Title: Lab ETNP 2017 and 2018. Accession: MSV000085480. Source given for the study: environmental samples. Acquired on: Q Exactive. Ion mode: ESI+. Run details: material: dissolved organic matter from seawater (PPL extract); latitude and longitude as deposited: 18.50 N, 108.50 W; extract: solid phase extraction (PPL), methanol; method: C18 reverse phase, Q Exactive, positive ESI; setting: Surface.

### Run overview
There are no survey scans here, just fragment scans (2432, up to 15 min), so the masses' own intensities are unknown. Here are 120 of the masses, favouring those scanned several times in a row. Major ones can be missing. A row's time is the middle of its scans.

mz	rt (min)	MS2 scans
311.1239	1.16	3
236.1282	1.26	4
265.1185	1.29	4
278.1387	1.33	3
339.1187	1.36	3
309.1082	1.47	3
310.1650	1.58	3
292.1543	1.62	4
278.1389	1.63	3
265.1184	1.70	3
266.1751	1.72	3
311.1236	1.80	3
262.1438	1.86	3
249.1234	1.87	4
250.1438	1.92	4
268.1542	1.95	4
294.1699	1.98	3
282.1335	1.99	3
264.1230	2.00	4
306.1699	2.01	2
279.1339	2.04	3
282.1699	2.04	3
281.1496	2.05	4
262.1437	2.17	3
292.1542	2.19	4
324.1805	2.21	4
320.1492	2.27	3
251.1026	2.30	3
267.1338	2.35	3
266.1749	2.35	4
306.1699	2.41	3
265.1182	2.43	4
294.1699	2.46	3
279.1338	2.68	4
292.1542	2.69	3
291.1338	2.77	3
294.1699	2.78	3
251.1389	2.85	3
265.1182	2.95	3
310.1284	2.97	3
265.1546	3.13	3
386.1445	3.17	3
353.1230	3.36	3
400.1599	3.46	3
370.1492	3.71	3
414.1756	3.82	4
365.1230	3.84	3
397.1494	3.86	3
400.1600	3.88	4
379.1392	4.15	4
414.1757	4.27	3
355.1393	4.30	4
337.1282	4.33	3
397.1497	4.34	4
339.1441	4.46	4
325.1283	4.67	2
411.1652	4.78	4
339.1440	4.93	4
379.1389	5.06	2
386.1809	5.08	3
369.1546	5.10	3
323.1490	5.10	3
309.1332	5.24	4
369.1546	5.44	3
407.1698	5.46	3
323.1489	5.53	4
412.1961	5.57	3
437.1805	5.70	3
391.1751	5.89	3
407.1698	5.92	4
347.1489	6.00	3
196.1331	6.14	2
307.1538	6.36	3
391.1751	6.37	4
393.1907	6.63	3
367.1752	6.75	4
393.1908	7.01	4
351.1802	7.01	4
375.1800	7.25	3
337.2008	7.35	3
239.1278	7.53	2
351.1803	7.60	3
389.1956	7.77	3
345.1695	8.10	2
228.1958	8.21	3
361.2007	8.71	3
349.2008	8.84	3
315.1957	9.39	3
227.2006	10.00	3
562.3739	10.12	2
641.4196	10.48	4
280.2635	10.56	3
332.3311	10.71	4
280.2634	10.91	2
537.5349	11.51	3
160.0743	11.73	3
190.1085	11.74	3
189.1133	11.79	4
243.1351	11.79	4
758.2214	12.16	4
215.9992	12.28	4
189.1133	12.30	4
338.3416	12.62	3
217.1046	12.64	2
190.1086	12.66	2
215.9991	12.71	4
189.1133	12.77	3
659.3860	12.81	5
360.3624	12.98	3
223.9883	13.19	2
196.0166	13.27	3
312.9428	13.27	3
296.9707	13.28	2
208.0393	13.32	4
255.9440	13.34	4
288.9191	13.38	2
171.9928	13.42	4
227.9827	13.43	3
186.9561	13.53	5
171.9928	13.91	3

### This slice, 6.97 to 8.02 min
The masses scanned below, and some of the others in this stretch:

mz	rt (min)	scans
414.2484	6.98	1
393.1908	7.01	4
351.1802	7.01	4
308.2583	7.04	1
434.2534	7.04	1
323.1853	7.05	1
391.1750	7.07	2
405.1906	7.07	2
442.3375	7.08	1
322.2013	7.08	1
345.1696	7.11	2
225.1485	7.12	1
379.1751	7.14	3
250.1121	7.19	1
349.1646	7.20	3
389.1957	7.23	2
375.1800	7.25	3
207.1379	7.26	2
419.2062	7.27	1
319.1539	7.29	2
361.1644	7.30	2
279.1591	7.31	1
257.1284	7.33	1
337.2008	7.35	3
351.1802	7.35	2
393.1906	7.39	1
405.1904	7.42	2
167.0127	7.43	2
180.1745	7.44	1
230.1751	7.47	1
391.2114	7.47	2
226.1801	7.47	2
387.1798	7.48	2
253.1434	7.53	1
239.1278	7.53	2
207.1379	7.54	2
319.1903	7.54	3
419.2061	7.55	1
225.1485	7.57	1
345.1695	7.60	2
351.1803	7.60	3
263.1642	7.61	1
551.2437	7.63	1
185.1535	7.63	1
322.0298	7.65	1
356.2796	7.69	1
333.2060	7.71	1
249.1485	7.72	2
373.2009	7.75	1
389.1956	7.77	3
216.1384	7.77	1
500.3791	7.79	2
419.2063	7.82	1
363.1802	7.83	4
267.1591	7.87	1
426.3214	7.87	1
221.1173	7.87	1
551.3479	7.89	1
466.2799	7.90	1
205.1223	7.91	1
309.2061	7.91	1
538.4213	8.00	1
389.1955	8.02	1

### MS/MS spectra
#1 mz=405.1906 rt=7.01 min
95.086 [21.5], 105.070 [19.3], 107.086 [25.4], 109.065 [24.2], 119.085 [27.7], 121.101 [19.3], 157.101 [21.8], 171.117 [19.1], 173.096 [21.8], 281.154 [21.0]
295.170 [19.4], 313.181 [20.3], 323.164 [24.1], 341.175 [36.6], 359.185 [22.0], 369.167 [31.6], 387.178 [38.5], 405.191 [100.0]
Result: Ion C22H29O7+, likely [M+H]+ of C22H28O7; structure open. Estimated probability 0.88.
Assigned peaks:
  95.086 C7H11+
  105.070 C8H9+
  107.086 C8H11+
  109.065 C7H9O+
  119.085 C9H11+
  157.101 C12H13+
  171.117 C13H15+
  173.096 C12H13O+
  281.154 C19H21O2+
  295.170 C20H23O2+
  313.181 C20H25O3+
  323.164 C21H23O3+
  341.175 C21H25O4+
  359.185 C21H27O5+
  405.191 C22H29O7+ (precursor)

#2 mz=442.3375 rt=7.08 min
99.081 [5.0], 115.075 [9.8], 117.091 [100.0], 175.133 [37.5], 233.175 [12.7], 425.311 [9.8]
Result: [M+NH4]+ of C21H44O8, probably PPG (7), CC(O)COC(C)COC(C)COC(C)COC(C)COC(C)COC(C)CO. Estimated probability 0.74.
Chance of each structure for C21H44O8 [M+NH4]+:
  0.74 PPG (7), CC(O)COC(C)COC(C)COC(C)COC(C)COC(C)COC(C)CO
  0.04 CC(O)COCC(C)OCC(C)OCC(C)OCC(C)OCC(C)OCC(C)O
  0.22 none of these
Assigned peaks:
  99.081 C6H11O+
  115.075 C6H11O2+
  117.091 C6H13O2+
  175.133 C9H19O3+
  233.175 C12H25O4+
  425.311 C21H45O8+

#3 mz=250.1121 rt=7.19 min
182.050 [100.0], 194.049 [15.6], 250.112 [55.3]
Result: [M+H]+ of C11H15N5S; best candidate, uncertain: N-(3-methylbut-2-enyl)-2-methylsulfanyl-7H-purin-6-amine, CSc1nc(NCC=C(C)C)c2[nH]cnc2n1. Estimated probability 0.61.
Chance of each structure for C11H15N5S [M+H]+:
  0.61 N-(3-methylbut-2-enyl)-2-methylsulfanyl-7H-purin-6-amine, CSc1nc(NCC=C(C)C)c2[nH]cnc2n1
  0.39 none of these
Assigned peaks:
  182.050 C6H8N5S+
  194.049 C7H8N5S+
  250.112 C11H16N5S+ (precursor)

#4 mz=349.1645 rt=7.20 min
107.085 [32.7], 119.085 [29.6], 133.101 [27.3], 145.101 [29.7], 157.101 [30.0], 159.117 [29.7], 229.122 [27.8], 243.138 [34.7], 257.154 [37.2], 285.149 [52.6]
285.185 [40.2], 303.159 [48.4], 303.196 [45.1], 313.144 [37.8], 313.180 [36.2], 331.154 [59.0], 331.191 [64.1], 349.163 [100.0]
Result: Ion C19H25O6+, likely [M+H]+ of C19H24O6; structure open. Estimated probability 0.88.
Assigned peaks:
  107.085 C8H11+
  119.085 C9H11+
  157.101 C12H13+
  159.117 C12H15+
  229.122 C15H17O2+
  243.138 C16H19O2+
  257.154 C17H21O2+
  285.149 C18H21O3+
  303.159 C18H23O4+
  313.144 C19H21O4+
  331.154 C19H23O5+
  349.163 C19H25O6+ (precursor)

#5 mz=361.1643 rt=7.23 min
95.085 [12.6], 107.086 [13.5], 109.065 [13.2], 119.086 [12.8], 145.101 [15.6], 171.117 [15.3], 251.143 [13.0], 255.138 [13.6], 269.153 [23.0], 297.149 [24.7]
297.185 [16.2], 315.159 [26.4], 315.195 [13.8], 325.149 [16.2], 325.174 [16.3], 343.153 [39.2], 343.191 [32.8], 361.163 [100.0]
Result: Ion C20H25O6+, likely [M+H]+ of C20H24O6; structure open. Estimated probability 0.76.
Assigned peaks:
  95.085 C7H11+
  107.086 C8H11+
  109.065 C7H9O+
  119.086 C9H11+
  171.117 C13H15+
  251.143 C18H19O+
  255.138 C17H19O2+
  269.153 C18H21O2+
  297.149 C19H21O3+
  315.159 C19H23O4+
  343.153 C20H23O5+
  361.163 C20H25O6+ (precursor)

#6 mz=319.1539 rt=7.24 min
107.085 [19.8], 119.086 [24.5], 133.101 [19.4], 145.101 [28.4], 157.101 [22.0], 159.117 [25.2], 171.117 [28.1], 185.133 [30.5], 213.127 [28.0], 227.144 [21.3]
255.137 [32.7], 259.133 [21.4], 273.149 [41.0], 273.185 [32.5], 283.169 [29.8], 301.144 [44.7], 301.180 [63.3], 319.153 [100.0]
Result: Composition C18H23O5+; not identified further. Estimated probability 1.00.
Assigned peaks:
  107.085 C8H11+
  119.086 C9H11+
  157.101 C12H13+
  159.117 C12H15+
  171.117 C13H15+
  185.133 C14H17+
  213.127 C15H17O+
  227.144 C16H19O+
  255.137 C17H19O2+
  259.133 C16H19O3+
  273.149 C17H21O3+
  301.144 C18H21O4+
  319.153 C18H23O5+ (precursor)

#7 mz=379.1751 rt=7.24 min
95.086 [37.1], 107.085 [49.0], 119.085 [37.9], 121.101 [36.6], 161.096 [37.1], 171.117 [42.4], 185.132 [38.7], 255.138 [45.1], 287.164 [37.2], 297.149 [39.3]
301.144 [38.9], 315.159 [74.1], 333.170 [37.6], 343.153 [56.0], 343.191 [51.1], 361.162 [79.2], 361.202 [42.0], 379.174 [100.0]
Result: Ion C20H27O7+, likely [M+H]+ of C20H26O7; structure open. Estimated probability 0.94.
Assigned peaks:
  95.086 C7H11+
  107.085 C8H11+
  119.085 C9H11+
  161.096 C11H13O+
  171.117 C13H15+
  185.132 C14H17+
  255.138 C17H19O2+
  287.164 C18H23O3+
  297.149 C19H21O3+
  301.144 C18H21O4+
  315.159 C19H23O4+
  333.170 C19H25O5+
  343.153 C20H23O5+
  379.174 C20H27O7+ (precursor)

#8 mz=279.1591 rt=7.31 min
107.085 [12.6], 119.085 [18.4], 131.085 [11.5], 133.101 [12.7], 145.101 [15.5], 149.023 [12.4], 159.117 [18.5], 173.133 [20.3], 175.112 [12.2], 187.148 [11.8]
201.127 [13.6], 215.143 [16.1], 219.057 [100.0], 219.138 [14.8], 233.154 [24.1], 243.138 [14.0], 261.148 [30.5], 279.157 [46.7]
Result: Ion C16H23O4+, likely [M+H]+ of C16H22O4; structure open. Estimated probability 0.96.
Assigned peaks:
  107.085 C8H11+
  119.085 C9H11+
  131.085 C10H11+
  149.023 C8H5O3+
  159.117 C12H15+
  173.133 C13H17+
  175.112 C12H15O+
  187.148 C14H19+
  201.127 C14H17O+
  215.143 C15H19O+
  219.138 C14H19O2+
  233.154 C15H21O2+
  243.138 C16H19O2+
  261.148 C16H21O3+
  279.157 C16H23O4+ (precursor)

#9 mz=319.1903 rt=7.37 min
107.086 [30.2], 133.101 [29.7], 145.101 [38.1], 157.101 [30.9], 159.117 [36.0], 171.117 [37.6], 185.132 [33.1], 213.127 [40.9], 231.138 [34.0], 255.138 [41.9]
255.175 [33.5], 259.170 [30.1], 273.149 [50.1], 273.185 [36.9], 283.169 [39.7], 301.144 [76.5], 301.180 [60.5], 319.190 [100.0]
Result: Composition C19H27O4+; not identified further. Estimated probability 1.00.
Assigned peaks:
  107.086 C8H11+
  157.101 C12H13+
  159.117 C12H15+
  171.117 C13H15+
  185.132 C14H17+
  213.127 C15H17O+
  231.138 C15H19O2+
  255.138 C17H19O2+
  255.175 C18H23O+
  273.149 C17H21O3+
  273.185 C18H25O2+
  283.169 C19H23O2+
  301.180 C19H25O3+
  319.190 C19H27O4+ (precursor)

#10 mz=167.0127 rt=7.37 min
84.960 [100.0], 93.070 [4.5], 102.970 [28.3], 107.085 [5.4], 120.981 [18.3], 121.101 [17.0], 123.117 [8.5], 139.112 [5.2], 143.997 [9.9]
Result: Unknown.

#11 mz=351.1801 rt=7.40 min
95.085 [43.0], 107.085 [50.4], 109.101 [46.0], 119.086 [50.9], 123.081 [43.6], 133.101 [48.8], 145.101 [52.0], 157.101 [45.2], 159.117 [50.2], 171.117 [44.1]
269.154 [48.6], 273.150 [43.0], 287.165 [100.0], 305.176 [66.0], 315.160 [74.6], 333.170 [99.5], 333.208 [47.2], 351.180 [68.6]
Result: Ion C19H27O6+, likely [M+H]+ of C19H26O6; structure open. Estimated probability 0.90.
Assigned peaks:
  95.085 C7H11+
  107.085 C8H11+
  109.101 C8H13+
  119.086 C9H11+
  123.081 C8H11O+
  157.101 C12H13+
  159.117 C12H15+
  171.117 C13H15+
  269.154 C18H21O2+
  305.176 C18H25O4+
  315.160 C19H23O4+
  333.170 C19H25O5+
  351.180 C19H27O6+ (precursor)

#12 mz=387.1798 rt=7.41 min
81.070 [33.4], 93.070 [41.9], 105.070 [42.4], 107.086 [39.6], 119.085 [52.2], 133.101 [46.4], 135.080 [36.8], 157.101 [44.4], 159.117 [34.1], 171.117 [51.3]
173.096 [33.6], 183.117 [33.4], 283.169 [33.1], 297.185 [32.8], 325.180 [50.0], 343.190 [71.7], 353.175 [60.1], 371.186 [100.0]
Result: Composition C22H27O6+; not identified further. This scan alone may not settle the call. Estimated probability 0.96.
Assigned peaks:
  81.070 C6H9+
  93.070 C7H9+
  105.070 C8H9+
  107.086 C8H11+
  119.085 C9H11+
  135.080 C9H11O+
  157.101 C12H13+
  159.117 C12H15+
  171.117 C13H15+
  173.096 C12H13O+
  183.117 C14H15+
  283.169 C19H23O2+
  297.185 C20H25O2+
  325.180 C21H25O3+
  343.190 C21H27O4+

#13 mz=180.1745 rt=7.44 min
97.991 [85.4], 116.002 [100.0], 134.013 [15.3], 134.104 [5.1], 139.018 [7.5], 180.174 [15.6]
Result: Composition C12H22N+; not identified further. This scan alone may not settle the call. Some main peaks are unassigned, so the spectrum may be mixed.

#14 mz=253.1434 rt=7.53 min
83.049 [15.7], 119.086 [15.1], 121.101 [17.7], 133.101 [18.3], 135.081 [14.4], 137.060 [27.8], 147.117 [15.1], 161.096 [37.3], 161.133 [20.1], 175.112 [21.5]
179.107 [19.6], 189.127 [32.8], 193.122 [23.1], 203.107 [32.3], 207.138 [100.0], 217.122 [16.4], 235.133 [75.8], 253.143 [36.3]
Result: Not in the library, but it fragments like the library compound (CC(C(=O)O)=C1CCC2(C)CCC(=O)C(C)C2C1=O) offset by -12.0000 = -C. Ion C14H21O4+, neutral C14H20O4. The formula is firmer than the structure.
Assigned peaks:
  83.049 C5H7O+
  119.086 C9H11+
  135.081 C9H11O+
  147.117 C11H15+
  161.096 C11H13O+
  161.133 C12H17+
  175.112 C12H15O+
  179.107 C11H15O2+
  189.127 C13H17O+
  193.122 C12H17O2+
  207.138 C13H19O2+
  217.122 C14H17O2+
  235.133 C14H19O3+
  253.143 C14H21O4+ (precursor)

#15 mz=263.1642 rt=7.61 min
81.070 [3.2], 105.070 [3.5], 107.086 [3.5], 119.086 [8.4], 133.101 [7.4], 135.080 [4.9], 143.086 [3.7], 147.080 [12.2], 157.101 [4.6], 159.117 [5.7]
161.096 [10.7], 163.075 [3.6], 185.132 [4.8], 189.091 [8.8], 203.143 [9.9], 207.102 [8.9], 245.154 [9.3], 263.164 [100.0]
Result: Level 3: related to the [M+H-H2O]+ ion of artemisinin, CC1CCC2C(C)C(=O)OC3OC4(C)CCC1C32OO4, with +CH2 -O (-1.9793 Da). Ion formula C16H23O3+. The link is tentative.
Assigned peaks:
  81.070 C6H9+
  105.070 C8H9+
  107.086 C8H11+
  119.086 C9H11+
  135.080 C9H11O+
  143.086 C11H11+
  147.080 C10H11O+
  157.101 C12H13+
  159.117 C12H15+
  161.096 C11H13O+
  185.132 C14H17+
  189.091 C12H13O2+
  203.143 C14H19O+
  207.102 C12H15O3+
  245.154 C16H21O2+
  263.164 C16H23O3+ (precursor)

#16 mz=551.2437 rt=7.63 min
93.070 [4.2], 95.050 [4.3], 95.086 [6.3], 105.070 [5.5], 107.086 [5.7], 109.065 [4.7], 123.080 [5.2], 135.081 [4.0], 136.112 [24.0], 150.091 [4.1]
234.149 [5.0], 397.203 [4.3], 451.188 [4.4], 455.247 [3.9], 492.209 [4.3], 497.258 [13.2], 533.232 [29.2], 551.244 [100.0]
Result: Formula candidates: C29H41Cl2N2O4+ 0.16. By mass alone: 150.091 C9H12NO+, 136.112 C9H14N+, 135.081 C9H11O+, 123.080 C8H11O+, 109.065 C7H9O+, 107.086 C8H11+, 105.070 C8H9+, 95.086 C7H11+, 95.050 C6H7O+, 93.070 C7H9+.

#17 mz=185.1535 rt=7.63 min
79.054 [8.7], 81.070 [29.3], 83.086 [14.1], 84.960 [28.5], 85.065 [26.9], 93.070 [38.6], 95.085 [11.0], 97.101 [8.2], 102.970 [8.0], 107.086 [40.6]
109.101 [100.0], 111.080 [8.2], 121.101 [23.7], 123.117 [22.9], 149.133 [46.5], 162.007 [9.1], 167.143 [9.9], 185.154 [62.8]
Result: Ion C11H21O2+, likely [M+H]+ of C11H20O2; structure open. Estimated probability 0.91.
Assigned peaks:
  79.054 C6H7+
  81.070 C6H9+
  83.086 C6H11+
  85.065 C5H9O+
  93.070 C7H9+
  95.085 C7H11+
  97.101 C7H13+
  107.086 C8H11+
  109.101 C8H13+
  111.080 C7H11O+
  123.117 C9H15+
  149.133 C11H17+
  167.143 C11H19O+
  185.154 C11H21O2+ (precursor)

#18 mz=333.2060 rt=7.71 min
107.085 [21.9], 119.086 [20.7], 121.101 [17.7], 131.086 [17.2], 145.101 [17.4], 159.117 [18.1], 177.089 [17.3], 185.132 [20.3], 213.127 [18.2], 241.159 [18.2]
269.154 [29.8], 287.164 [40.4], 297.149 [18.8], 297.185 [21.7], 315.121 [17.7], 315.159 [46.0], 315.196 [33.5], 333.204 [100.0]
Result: Ion C20H29O4+, likely [M+H]+ of C20H28O4; structure open. Estimated probability 0.87.
Assigned peaks:
  107.085 C8H11+
  119.086 C9H11+
  131.086 C10H11+
  159.117 C12H15+
  185.132 C14H17+
  213.127 C15H17O+
  241.159 C17H21O+
  269.154 C18H21O2+
  287.164 C18H23O3+
  297.185 C20H25O2+
  315.196 C20H27O3+
  333.204 C20H29O4+ (precursor)

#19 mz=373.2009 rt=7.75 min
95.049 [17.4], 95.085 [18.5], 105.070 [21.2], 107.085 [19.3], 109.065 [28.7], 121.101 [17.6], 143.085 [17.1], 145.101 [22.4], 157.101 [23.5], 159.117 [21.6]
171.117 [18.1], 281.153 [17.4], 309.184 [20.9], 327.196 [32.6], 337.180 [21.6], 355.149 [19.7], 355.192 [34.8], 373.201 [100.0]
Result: Composition C22H29O5+; not identified further. Estimated probability 1.00.
Assigned peaks:
  95.049 C6H7O+
  95.085 C7H11+
  105.070 C8H9+
  107.085 C8H11+
  109.065 C7H9O+
  143.085 C11H11+
  157.101 C12H13+
  159.117 C12H15+
  171.117 C13H15+
  281.153 C19H21O2+
  309.184 C21H25O2+
  327.196 C21H27O3+
  337.180 C22H25O3+
  373.201 C22H29O5+ (precursor)

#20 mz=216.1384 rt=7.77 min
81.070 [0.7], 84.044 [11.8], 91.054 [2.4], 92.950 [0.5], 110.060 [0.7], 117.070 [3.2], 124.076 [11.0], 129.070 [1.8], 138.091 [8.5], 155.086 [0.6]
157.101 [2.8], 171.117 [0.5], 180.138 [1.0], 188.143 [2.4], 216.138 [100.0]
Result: Ion C14H18NO+, likely [M+H]+ of C14H17NO; structure open. Estimated probability 0.87.
Chance of each structure for C14H17NO [M+H]+:
  0.45 5-benzyl-1,2,5,6,7,8-hexahydropyrrolizin-3-one, O=C1CCC2CCC(Cc3ccccc3)N12
  0.55 none of these
Assigned peaks:
  81.070 C6H9+
  84.044 C4H6NO+
  91.054 C7H7+
  110.060 C6H8NO+
  117.070 C9H9+
  124.076 C7H10NO+
  129.070 C10H9+
  138.091 C8H12NO+
  155.086 C12H11+
  157.101 C12H13+
  171.117 C13H15+
  188.143 C13H18N+
  216.138 C14H18NO+ (precursor)

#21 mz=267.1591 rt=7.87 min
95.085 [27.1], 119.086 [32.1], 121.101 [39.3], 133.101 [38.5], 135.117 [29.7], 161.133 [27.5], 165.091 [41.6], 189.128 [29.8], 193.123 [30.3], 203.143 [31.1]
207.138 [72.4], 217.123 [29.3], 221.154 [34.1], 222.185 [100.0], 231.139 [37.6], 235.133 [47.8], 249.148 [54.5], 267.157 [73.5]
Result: Neutral losses: H2O to 249.148, CH4O to 235.133, 2 H2O to 231.139, C2H4O2 to 207.138. By mass alone: 165.091 C10H13O2+, 161.133 C12H17+, 135.117 C10H15+, 119.086 C9H11+, 95.085 C7H11+.

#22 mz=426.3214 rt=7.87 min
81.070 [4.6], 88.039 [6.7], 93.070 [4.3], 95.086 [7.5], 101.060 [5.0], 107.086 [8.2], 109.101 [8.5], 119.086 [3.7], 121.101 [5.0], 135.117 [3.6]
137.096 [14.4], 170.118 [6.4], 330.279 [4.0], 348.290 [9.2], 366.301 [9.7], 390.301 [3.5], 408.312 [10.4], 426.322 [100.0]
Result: Composition C24H44NO5+; not identified further. Estimated probability 0.99.
Assigned peaks:
  81.070 C6H9+
  88.039 C3H6NO2+
  93.070 C7H9+
  95.086 C7H11+
  101.060 C5H9O2+
  107.086 C8H11+
  109.101 C8H13+
  119.086 C9H11+
  135.117 C10H15+
  137.096 C9H13O+
  170.118 C9H16NO2+
  330.279 C22H36NO+
  348.290 C22H38NO2+
  366.301 C22H40NO3+
  390.301 C24H40NO3+
  408.312 C24H42NO4+
  426.322 C24H44NO5+ (precursor)

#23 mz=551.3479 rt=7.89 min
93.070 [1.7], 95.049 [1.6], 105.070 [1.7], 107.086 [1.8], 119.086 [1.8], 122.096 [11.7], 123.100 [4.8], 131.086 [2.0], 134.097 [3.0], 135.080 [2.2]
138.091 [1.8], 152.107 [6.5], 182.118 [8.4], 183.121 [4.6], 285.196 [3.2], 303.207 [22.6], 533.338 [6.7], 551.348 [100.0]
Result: Best ion formula, uncertain: C33H47N2O5+. Estimated probability 0.80.
Assigned peaks:
  93.070 C7H9+
  95.049 C6H7O+
  105.070 C8H9+
  107.086 C8H11+
  119.086 C9H11+
  122.096 C8H12N+
  131.086 C10H11+
  134.097 C9H12N+
  135.080 C9H11O+
  138.091 C8H12NO+
  152.107 C9H14NO+
  182.118 C10H16NO2+
  285.196 C18H25N2O+
  303.207 C18H27N2O2+
  533.338 C33H45N2O4+
  551.348 C33H47N2O5+ (precursor)

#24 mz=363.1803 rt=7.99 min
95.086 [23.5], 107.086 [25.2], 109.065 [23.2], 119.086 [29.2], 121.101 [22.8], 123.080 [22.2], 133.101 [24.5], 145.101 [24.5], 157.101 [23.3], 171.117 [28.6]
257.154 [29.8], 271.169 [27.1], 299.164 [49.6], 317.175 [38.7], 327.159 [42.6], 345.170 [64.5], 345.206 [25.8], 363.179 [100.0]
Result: Ion C20H27O6+, likely [M+H]+ of C20H26O6; structure open. Estimated probability 0.91.
Assigned peaks:
  95.086 C7H11+
  107.086 C8H11+
  109.065 C7H9O+
  119.086 C9H11+
  123.080 C8H11O+
  157.101 C12H13+
  171.117 C13H15+
  257.154 C17H21O2+
  271.169 C18H23O2+
  299.164 C19H23O3+
  317.175 C19H25O4+
  327.159 C20H23O4+
  345.170 C20H25O5+
  363.179 C20H27O6+ (precursor)

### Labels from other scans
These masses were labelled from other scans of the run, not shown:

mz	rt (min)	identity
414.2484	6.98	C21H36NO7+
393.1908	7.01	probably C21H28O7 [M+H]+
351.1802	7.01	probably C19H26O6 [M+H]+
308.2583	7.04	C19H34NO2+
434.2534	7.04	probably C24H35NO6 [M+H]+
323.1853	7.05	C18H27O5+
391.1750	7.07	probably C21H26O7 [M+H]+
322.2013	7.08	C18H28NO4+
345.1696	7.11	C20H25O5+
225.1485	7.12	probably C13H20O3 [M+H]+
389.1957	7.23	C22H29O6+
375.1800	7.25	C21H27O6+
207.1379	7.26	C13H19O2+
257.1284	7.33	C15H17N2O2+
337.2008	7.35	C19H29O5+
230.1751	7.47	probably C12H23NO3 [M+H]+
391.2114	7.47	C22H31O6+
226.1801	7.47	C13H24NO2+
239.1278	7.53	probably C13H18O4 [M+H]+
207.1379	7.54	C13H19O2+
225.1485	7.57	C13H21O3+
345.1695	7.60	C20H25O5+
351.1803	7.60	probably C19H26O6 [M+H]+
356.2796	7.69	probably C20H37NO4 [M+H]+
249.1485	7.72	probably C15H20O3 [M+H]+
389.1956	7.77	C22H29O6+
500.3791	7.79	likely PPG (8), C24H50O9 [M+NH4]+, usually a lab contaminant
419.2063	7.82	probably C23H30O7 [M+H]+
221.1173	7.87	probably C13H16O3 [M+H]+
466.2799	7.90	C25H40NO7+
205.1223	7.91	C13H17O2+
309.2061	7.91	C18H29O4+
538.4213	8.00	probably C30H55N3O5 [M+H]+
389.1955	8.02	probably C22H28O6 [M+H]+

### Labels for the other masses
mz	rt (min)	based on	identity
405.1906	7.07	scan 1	probably C22H28O7 [M+H]+
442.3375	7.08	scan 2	likely PPG (7), C21H44O8 [M+NH4]+, usually a lab contaminant
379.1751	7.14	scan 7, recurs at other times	probably C20H26O7 [M+H]+ (perhaps background, or a peak's tail)
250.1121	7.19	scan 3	tentatively N-(3-methylbut-2-enyl)-2-methylsulfanyl-7H-purin-6-amine, C11H15N5S [M+H]+
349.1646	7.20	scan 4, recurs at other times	probably C19H24O6 [M+H]+ (perhaps background, or a peak's tail)
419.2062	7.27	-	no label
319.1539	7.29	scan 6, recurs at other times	C18H23O5+ (perhaps background, or a peak's tail)
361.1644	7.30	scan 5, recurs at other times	probably C20H24O6 [M+H]+ (perhaps background, or a peak's tail)
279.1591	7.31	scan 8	probably C16H22O4 [M+H]+
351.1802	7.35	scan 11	probably C19H26O6 [M+H]+
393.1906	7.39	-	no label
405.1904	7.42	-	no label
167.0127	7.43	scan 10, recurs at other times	no label (perhaps background, or a peak's tail)
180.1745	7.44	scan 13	probably C12H22N+ (the spectrum may be mixed)
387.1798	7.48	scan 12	probably C22H27O6+
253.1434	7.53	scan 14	C14H21O4+
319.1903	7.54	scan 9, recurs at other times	C19H27O4+ (perhaps background, or a peak's tail)
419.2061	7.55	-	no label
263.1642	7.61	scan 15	C16H23O3+
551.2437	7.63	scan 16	no label
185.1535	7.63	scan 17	probably C11H20O2 [M+H]+
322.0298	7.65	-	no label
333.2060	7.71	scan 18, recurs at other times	probably C20H28O4 [M+H]+ (perhaps background, or a peak's tail)
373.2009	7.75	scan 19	C22H29O5+
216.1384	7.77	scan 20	probably C14H17NO [M+H]+
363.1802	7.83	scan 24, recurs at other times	probably C20H26O6 [M+H]+ (perhaps background, or a peak's tail)
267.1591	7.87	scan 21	no label
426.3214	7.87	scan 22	C24H44NO5+
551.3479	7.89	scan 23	tentatively C33H47N2O5+